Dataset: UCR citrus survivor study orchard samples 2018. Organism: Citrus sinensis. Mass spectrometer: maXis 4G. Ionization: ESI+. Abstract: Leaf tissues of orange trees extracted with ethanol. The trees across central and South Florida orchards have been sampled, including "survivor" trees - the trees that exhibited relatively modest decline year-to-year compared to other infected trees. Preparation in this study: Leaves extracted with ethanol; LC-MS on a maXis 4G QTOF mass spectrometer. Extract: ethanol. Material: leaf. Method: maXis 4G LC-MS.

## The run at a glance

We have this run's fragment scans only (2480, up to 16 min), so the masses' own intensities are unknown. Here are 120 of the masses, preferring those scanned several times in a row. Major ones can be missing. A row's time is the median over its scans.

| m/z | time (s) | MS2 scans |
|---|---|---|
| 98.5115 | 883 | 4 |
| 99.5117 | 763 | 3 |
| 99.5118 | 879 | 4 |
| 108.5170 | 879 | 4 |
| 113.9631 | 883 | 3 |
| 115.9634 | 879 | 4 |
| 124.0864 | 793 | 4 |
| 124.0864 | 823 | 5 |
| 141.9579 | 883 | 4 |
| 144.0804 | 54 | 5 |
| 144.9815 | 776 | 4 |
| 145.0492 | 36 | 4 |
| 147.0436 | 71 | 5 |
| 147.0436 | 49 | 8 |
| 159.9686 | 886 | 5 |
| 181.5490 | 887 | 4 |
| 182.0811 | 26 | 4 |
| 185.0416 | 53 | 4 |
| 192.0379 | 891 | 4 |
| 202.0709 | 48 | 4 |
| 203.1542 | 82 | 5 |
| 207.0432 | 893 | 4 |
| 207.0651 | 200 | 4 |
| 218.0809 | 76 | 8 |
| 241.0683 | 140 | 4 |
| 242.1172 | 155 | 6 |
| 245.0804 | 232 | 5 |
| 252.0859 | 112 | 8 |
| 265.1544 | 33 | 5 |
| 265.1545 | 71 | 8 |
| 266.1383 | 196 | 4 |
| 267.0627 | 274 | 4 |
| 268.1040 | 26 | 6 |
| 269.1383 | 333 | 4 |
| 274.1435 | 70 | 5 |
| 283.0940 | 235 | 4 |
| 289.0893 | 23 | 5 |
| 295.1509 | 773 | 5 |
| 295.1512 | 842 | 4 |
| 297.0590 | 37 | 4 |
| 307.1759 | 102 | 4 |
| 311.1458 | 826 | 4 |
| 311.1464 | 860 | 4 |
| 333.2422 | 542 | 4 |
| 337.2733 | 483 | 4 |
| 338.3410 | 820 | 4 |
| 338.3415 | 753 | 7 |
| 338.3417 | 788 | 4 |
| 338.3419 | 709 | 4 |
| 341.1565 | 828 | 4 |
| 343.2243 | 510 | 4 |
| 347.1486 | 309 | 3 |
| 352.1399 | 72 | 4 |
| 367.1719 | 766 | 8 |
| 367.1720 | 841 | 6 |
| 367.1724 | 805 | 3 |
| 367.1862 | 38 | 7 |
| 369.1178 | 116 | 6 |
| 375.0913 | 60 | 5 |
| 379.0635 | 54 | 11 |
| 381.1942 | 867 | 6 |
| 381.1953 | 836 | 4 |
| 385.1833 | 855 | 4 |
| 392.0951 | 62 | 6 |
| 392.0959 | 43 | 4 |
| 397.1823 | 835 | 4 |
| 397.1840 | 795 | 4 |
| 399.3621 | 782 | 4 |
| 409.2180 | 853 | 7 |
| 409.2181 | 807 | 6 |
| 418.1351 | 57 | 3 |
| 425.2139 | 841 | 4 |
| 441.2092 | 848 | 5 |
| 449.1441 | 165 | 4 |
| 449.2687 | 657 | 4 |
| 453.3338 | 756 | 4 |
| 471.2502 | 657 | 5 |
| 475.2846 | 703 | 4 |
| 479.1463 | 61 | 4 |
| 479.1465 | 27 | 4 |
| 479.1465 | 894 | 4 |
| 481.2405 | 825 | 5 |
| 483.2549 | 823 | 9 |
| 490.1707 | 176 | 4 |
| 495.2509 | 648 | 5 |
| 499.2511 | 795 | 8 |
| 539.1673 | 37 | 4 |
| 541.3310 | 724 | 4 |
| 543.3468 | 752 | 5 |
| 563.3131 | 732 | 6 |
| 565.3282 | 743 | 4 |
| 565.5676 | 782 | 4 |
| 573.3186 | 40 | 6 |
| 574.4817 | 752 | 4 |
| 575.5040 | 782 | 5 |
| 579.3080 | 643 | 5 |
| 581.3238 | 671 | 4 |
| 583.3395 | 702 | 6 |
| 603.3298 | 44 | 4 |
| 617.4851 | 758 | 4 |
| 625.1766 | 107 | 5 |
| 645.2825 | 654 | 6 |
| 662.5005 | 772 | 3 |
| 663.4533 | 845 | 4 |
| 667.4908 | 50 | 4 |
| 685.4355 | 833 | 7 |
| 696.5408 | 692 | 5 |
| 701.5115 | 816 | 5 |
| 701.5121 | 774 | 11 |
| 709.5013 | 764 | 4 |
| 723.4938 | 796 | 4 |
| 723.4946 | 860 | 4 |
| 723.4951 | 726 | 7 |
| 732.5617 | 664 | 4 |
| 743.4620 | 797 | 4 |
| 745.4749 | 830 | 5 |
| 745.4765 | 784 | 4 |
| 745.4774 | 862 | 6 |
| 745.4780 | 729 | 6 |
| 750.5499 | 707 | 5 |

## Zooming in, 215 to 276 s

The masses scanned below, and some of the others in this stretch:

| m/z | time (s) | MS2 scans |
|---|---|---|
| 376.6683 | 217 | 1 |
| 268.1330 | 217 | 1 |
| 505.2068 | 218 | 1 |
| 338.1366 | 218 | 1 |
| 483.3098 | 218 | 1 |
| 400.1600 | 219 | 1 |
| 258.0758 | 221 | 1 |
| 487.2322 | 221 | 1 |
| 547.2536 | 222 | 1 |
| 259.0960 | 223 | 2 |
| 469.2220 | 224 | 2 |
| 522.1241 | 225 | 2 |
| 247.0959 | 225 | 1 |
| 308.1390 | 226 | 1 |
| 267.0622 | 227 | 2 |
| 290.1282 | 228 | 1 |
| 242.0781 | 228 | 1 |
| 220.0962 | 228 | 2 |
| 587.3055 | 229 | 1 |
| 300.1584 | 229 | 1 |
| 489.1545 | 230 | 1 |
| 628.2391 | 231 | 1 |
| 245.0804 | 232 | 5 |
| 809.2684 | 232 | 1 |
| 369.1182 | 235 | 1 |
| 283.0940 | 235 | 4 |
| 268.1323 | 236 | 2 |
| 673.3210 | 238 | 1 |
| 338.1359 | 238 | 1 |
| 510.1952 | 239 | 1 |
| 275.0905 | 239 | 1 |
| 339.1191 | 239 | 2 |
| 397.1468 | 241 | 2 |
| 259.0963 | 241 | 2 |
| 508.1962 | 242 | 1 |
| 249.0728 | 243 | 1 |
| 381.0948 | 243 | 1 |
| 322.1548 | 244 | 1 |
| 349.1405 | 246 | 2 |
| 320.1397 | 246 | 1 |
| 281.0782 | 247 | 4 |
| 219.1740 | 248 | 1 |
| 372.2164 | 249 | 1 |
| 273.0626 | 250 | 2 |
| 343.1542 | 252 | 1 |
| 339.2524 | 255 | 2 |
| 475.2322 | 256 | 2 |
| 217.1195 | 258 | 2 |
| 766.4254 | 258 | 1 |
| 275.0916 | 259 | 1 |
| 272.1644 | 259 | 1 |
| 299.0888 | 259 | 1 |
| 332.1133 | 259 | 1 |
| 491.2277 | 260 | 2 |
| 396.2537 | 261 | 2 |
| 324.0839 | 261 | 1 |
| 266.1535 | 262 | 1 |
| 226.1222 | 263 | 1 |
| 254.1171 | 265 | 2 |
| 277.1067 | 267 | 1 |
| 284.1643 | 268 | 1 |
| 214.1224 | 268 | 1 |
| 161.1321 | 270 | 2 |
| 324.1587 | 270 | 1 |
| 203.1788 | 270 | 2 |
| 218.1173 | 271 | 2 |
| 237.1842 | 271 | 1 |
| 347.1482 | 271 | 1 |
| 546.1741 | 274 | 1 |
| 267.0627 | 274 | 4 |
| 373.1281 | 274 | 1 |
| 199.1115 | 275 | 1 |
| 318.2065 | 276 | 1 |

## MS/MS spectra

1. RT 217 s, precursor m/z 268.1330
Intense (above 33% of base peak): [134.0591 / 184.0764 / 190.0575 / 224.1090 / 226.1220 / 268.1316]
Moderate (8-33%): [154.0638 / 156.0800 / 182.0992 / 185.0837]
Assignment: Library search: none. Formula: undetermined. Losses from the precursor: C2H2O to 226.1220. Fragments with one fitting formula: 156.0800 C11H10N+.

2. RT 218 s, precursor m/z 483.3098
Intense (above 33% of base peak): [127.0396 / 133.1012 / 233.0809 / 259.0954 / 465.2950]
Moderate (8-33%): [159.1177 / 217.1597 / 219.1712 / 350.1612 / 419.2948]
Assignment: Best ion formula, uncertain: C30H43O5+. This ion alone may not settle the call.

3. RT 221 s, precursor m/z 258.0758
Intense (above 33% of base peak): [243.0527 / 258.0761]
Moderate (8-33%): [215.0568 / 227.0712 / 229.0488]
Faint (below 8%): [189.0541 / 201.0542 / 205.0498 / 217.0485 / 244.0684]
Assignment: Ion formula C14H12NO4+; adduct and structure open. Confidence 0.99.
Fragment ions:
  258.0761: C14H12NO4+ precursor
  243.0527: C13H9NO4+•
  229.0488: C13H9O4+ loss of CH3N
  217.0485: C12H9O4+ loss of C2H3N
  215.0568: C12H9NO3+•
  205.0498: C11H9O4+ loss of C3H3N
  201.0542: C12H9O3+ loss of C2H3NO
  189.0541: C11H9O3+ loss of C3H3NO

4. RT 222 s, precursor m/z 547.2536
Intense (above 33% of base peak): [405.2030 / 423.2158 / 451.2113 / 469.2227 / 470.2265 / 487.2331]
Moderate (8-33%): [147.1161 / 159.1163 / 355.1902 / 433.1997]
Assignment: Ion formula C29H39O10+; adduct and structure open. Confidence 0.99.
Fragment ions:
  487.2331: C27H35O8+ loss of C2H4O2
  469.2227: C27H33O7+ loss of C2H6O3
  451.2113: C27H31O6+
  433.1997: C27H29O5+
  423.2158: C26H31O5+
  405.2030: C26H29O4+
  355.1902: C22H27O4+
  159.1163: C12H15+
  147.1161: C11H15+

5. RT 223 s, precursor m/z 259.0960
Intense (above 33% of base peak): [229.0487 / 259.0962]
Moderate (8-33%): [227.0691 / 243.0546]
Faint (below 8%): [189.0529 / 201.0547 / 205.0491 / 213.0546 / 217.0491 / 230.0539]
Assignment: Ion C15H15O4+, likely [M+H]+ of C15H14O4; structure open. Confidence 0.88.
Fragment ions:
  259.0962: C15H15O4+ precursor
  229.0487: C13H9O4+ loss of C2H6
  227.0691: C14H11O3+ loss of CH4O
  217.0491: C12H9O4+ loss of C3H6
  213.0546: C13H9O3+ loss of C2H6O
  205.0491: C11H9O4+ loss of C4H6
  201.0547: C12H9O3+ loss of C3H6O
Candidates for C15H14O4 [M+H]+, with the chance of each:
  Xanthoxyletin, COc1c2c(cc3oc(=O)ccc13)OC(C)(C)C=C2, p=0.24
  5-Methoxyseselin, COc1cc2c(c3oc(=O)ccc13)C=CC(C)(C)O2, p=0.07
  something else, p=0.69

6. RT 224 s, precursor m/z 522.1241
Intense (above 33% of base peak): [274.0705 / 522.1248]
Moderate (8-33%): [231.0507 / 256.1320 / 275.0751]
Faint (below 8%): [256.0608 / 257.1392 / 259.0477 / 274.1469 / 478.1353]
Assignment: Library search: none. Formula candidates: C15H30N3O13P2+ 0.40; C18H29NNaO13S+ 0.24.

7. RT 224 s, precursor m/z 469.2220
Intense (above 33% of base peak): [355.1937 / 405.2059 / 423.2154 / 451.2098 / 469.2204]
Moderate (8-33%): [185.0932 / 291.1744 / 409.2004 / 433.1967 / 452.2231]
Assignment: Best ion formula, uncertain: C27H33O7+.

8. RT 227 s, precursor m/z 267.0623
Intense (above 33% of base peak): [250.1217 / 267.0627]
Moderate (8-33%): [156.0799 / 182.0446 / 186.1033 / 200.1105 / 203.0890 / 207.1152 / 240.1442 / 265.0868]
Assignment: Ion formula C14H12NaO4+; adduct and structure open. This ion alone may not settle the call.

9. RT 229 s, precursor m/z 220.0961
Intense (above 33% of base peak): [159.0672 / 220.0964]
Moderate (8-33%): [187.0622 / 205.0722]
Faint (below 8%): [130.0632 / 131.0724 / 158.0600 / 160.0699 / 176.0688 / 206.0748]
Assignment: Ion formula C12H14NO3+; adduct and structure open. Confidence 1.00.
Fragment ions:
  220.0964: C12H14NO3+ precursor
  205.0722: C11H11NO3+•
  187.0622: C11H9NO2+•
  159.0672: C10H9NO+•
  158.0600: C10H8NO+ loss of C2H6O2
  131.0724: C9H9N+•

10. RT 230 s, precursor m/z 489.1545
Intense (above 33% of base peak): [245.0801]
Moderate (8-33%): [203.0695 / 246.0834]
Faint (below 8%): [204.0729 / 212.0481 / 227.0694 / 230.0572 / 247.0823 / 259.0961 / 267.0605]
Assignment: Ion formula C28H25O8+; adduct and structure open. Confidence 0.97. Class: Coumarins and derivatives.
Fragment ions:
  259.0961: C15H15O4+
  245.0801: C14H13O4+
  227.0694: C14H11O3+
  203.0695: C12H11O3+

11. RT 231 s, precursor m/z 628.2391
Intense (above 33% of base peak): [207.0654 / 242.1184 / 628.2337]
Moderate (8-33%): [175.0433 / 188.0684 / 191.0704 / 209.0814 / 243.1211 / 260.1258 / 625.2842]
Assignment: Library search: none. Formula: undetermined.

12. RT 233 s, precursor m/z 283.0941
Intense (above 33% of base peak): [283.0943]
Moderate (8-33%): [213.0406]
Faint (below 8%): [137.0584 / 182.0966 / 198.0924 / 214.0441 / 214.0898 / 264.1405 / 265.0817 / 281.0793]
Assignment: Ion formula C15H16NaO4+; adduct and structure open. This ion alone may not settle the call.

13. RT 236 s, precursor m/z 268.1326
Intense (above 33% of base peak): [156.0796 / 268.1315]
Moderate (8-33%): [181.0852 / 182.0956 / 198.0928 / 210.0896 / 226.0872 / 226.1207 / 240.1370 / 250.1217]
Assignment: Ion formula C17H18NO2+; adduct and structure open.

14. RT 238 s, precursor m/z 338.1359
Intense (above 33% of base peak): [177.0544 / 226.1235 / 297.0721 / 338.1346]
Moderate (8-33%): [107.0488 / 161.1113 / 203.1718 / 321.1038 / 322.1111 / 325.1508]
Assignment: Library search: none. Formula: undetermined. Fragments with one fitting formula: 107.0488 C7H7O+.

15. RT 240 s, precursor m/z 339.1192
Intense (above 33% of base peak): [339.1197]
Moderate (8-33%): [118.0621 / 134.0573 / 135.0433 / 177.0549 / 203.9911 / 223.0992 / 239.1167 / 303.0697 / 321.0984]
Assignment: Best ion formula, uncertain: C18H20NaO5+. This scan alone may not settle the call.

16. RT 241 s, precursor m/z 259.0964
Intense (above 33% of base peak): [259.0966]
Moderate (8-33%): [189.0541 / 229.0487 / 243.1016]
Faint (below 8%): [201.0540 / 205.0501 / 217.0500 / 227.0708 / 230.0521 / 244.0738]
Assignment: Ion C15H15O4+, likely [M+H]+ of C15H14O4; structure open. Confidence 0.88.
Fragment ions:
  259.0966: C15H15O4+ precursor
  229.0487: C13H9O4+ loss of C2H6
  201.0540: C12H9O3+ loss of C3H6O
  189.0541: C11H9O3+ loss of C4H6O
Candidates for C15H14O4 [M+H]+, with the chance of each:
  Xanthoxyletin, COc1c2c(cc3oc(=O)ccc13)OC(C)(C)C=C2, p=0.24
  5-Methoxyseselin, COc1cc2c(c3oc(=O)ccc13)C=CC(C)(C)O2, p=0.07
  something else, p=0.69

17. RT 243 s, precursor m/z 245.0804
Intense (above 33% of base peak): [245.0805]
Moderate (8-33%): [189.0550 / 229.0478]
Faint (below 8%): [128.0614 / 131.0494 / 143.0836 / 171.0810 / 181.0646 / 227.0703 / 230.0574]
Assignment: Ion C14H13O4+, likely [M+H]+ of C14H12O4; structure open. Confidence 0.97. Class: Coumarins and derivatives.
Fragment ions:
  245.0805: C14H13O4+ precursor
  230.0574: C13H10O4+•
  229.0478: C13H9O4+ loss of CH4
  227.0703: C14H11O3+ loss of H2O
  181.0646: C13H9O+ loss of CH2O2 + H2O
  131.0494: C9H7O+
  128.0614: C10H8+•

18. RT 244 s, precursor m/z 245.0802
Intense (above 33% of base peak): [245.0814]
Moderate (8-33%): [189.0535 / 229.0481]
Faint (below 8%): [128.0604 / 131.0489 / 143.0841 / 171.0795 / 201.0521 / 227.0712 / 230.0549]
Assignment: Ion formula C14H13O4+; adduct and structure open. This scan alone may not settle the call. Confidence 0.98.
Fragment ions:
  245.0814: C14H13O4+ precursor
  229.0481: C13H9O4+ loss of CH4
  189.0535: C11H9O3+ loss of C3H4O
  171.0795: C12H11O+ loss of C2H2O3
  143.0841: C11H11+
  131.0489: C9H7O+
Candidates for C14H12O4 [M+H]+, with the chance of each:
  7-methoxy-8-[(E)-3-oxobut-1-enyl]chromen-2-one, COc1ccc2ccc(=O)oc2c1C=CC(C)=O, p=0.18
  Suberenone, COc1cc2oc(=O)ccc2cc1C=CC(C)=O, p=0.05
  8-acetyl-7-hydroxy-6-prop-2-enylchromen-2-one, C=CCc1cc2ccc(=O)oc2c(C(C)=O)c1O, p=0.04
  something else, p=0.73

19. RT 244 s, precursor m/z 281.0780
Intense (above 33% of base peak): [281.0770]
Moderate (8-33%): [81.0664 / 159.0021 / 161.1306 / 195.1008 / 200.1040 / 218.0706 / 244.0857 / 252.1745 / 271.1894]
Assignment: Best ion formula, uncertain: C15H14NaO4+.

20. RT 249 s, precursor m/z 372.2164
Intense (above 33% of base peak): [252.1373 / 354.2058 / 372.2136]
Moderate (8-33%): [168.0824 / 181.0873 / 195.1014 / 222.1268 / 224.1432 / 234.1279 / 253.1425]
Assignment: Ion formula C22H30NO4+; adduct and structure open. Confidence 0.94.
Fragment ions:
  372.2136: C22H30NO4+ precursor
  354.2058: C22H28NO3+ loss of H2O
  252.1373: C17H18NO+
  224.1432: C16H18N+
  222.1268: C16H16N+
  195.1014: C11H15O3+
  181.0873: C13H11N+•

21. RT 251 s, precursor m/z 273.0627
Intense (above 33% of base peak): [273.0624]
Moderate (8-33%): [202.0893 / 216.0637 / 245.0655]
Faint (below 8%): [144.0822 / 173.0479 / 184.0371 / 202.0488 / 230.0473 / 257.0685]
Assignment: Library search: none. Formula: undetermined.

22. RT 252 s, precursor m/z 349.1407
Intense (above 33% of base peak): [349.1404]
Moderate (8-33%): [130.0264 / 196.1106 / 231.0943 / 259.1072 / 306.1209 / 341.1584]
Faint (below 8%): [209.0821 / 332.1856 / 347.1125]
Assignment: Ion formula C20H22NaO4+; adduct and structure open. This ion alone may not settle the call.

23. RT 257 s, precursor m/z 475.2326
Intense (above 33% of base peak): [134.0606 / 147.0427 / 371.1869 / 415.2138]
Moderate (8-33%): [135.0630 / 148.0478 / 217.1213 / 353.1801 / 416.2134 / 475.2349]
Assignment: Best ion formula, uncertain: C26H35O8+. This scan alone may not settle the call.

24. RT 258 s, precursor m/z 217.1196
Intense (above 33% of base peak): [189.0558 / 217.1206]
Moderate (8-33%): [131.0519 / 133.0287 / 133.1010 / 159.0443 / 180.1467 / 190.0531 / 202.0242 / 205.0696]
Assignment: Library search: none. Formula: undetermined. Fragments with one fitting formula: 133.1010 C10H13+.

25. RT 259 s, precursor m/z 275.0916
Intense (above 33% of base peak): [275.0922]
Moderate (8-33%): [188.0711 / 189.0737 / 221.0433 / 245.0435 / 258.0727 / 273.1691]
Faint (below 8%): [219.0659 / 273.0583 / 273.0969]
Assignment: Ion formula C15H15O5+; adduct and structure open. This scan alone may not settle the call.

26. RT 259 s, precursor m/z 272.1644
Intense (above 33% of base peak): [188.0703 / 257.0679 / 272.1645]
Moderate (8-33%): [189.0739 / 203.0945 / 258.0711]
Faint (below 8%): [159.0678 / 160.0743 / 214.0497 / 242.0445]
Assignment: Ion C17H22NO2+, likely [M+H]+ of C17H21NO2; structure open. Confidence 0.94.
Fragment ions:
  272.1645: C17H22NO2+ precursor
  188.0703: C11H10NO2+ loss of C6H12
  160.0743: C10H10NO+
Candidates for C17H21NO2 [M+H]+, with the chance of each:
  COc1cccc2c(=O)cc(CCC=C(C)C)n(C)c12 (in silico), p=0.18
  something else, p=0.82

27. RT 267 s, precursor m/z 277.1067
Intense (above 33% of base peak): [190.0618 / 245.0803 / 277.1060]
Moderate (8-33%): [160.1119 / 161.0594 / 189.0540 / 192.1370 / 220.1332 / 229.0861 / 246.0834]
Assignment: Ion C15H17O5+, likely [M+H]+ of C15H16O5; structure open. Confidence 0.94. Class: Coumarins and derivatives.
Fragment ions:
  277.1060: C15H17O5+ precursor
  245.0803: C14H13O4+ loss of CH4O
  229.0861: C14H13O3+ loss of CH4O2
  190.0618: C11H10O3+•
  189.0540: C11H9O3+ loss of C4H8O2
  161.0594: C10H9O2+

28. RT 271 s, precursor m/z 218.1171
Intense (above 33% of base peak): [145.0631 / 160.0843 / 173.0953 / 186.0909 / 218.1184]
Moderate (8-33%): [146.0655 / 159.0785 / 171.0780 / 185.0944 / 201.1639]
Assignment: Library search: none. Formula: undetermined. Losses from the precursor: CH4O to 186.0909, CH3NO to 173.0953.

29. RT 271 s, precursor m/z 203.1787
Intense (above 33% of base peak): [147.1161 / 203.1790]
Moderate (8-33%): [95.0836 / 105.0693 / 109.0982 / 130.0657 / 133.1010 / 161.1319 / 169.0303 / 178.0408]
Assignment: Ion formula C15H23+; adduct and structure open. This scan alone may not settle the call.

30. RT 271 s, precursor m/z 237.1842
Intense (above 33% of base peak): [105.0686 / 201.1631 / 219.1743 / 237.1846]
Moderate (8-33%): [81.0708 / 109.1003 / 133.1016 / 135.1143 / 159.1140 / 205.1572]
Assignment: Ion formula C15H25O2+; adduct and structure open. Confidence 1.00.
Fragment ions:
  237.1846: C15H25O2+ precursor
  219.1743: C15H23O+ loss of H2O
  205.1572: C14H21O+ loss of CH4O
  201.1631: C15H21+ loss of 2 H2O
  133.1016: C10H13+
  109.1003: C8H13+
  105.0686: C8H9+

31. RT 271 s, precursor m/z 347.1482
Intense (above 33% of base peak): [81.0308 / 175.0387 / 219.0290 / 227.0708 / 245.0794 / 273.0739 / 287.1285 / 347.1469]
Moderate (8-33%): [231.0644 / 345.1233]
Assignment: Ion C19H23O6+, likely [M+H]+ of C19H22O6; structure open.

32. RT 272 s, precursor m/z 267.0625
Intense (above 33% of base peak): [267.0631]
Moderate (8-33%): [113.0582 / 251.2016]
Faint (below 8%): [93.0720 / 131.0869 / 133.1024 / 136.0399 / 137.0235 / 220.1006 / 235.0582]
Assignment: Ion formula C14H12NaO4+; adduct and structure open. This ion alone may not settle the call.

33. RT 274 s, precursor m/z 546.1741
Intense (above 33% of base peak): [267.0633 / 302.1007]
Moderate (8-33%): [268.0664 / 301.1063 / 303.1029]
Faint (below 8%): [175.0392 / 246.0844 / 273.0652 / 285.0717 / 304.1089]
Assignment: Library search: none. Formula candidates: C28H29NNaO9+ 0.13.

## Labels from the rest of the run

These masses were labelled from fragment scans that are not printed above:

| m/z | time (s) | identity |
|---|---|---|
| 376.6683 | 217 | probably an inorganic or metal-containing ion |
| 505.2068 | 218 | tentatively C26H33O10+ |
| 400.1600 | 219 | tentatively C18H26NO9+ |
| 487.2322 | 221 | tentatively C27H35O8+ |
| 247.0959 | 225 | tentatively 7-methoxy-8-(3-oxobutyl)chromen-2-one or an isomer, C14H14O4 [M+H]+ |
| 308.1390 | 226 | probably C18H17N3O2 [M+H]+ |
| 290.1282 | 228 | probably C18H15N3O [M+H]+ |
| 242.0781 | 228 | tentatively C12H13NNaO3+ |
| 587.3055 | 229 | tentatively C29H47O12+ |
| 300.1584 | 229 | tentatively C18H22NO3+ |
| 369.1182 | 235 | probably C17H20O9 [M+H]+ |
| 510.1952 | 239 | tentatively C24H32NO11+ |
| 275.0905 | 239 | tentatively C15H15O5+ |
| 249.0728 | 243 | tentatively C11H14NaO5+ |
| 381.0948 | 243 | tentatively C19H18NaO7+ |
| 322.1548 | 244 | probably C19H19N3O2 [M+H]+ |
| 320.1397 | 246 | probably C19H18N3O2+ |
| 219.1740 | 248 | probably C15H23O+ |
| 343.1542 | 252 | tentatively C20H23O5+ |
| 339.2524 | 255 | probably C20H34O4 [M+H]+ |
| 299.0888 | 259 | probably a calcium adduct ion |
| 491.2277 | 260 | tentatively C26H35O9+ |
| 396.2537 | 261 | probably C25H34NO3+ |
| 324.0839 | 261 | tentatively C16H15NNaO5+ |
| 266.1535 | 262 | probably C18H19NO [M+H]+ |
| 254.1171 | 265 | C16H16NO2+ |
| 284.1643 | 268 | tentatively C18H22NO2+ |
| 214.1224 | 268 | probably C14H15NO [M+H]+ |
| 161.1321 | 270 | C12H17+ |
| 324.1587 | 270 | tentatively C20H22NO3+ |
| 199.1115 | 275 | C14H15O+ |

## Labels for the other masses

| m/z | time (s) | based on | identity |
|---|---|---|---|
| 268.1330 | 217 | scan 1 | no label |
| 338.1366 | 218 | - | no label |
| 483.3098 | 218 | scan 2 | tentatively C30H43O5+ |
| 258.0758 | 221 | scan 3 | C14H12NO4+ |
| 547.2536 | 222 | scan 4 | C29H39O10+ |
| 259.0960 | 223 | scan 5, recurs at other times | probably C15H14O4 [M+H]+ (perhaps background, or a peak's tail) |
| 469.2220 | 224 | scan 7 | tentatively C27H33O7+ |
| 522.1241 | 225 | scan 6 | no label |
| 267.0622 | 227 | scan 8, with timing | probably [M+Na]+ of the molecule that gives 245.0804 (C14H12O4) |
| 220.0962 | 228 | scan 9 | C12H14NO3+ |
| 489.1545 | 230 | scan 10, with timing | probably [2M+H]+ of the molecule that gives 245.0804 (C14H12O4) |
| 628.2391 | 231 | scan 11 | no label |
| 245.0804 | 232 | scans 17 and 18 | probably C14H12O4 [M+H]+ |
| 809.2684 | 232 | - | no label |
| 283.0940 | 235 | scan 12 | probably C15H16NaO4+ |
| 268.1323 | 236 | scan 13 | probably C17H18NO2+ |
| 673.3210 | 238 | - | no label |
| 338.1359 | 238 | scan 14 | no label |
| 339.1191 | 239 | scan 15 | tentatively C18H20NaO5+ |
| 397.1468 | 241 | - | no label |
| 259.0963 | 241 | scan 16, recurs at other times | probably C15H14O4 [M+H]+ (perhaps background, or a peak's tail) |
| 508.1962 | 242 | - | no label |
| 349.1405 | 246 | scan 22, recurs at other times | probably C20H22NaO4+ (perhaps background, or a peak's tail) |
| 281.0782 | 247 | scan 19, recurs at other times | tentatively C15H14NaO4+ (perhaps background, or a peak's tail) |
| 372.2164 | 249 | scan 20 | C22H30NO4+ |
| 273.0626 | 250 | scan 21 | no label |
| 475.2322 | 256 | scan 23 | tentatively C26H35O8+ |
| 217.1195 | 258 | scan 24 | no label |
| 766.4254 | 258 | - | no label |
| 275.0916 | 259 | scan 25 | probably C15H15O5+ |
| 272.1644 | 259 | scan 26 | probably C17H21NO2 [M+H]+ |
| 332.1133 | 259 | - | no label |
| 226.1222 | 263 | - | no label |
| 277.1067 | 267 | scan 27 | probably C15H16O5 [M+H]+ |
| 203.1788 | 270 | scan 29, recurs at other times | probably C15H23+ (perhaps background, or a peak's tail) |
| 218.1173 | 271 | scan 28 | no label |
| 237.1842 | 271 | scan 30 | C15H25O2+ |
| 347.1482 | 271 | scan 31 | probably C19H22O6 [M+H]+ |
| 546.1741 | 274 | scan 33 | no label |
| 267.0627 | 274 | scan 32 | probably C14H12NaO4+ |
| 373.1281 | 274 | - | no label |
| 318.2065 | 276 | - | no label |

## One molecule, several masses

- At 232 s, 3 masses probably come from one molecule, C14H12O4: 245.0804 [M+H]+, 267.0622 [M+Na]+ and 489.1545 [2M+H]+.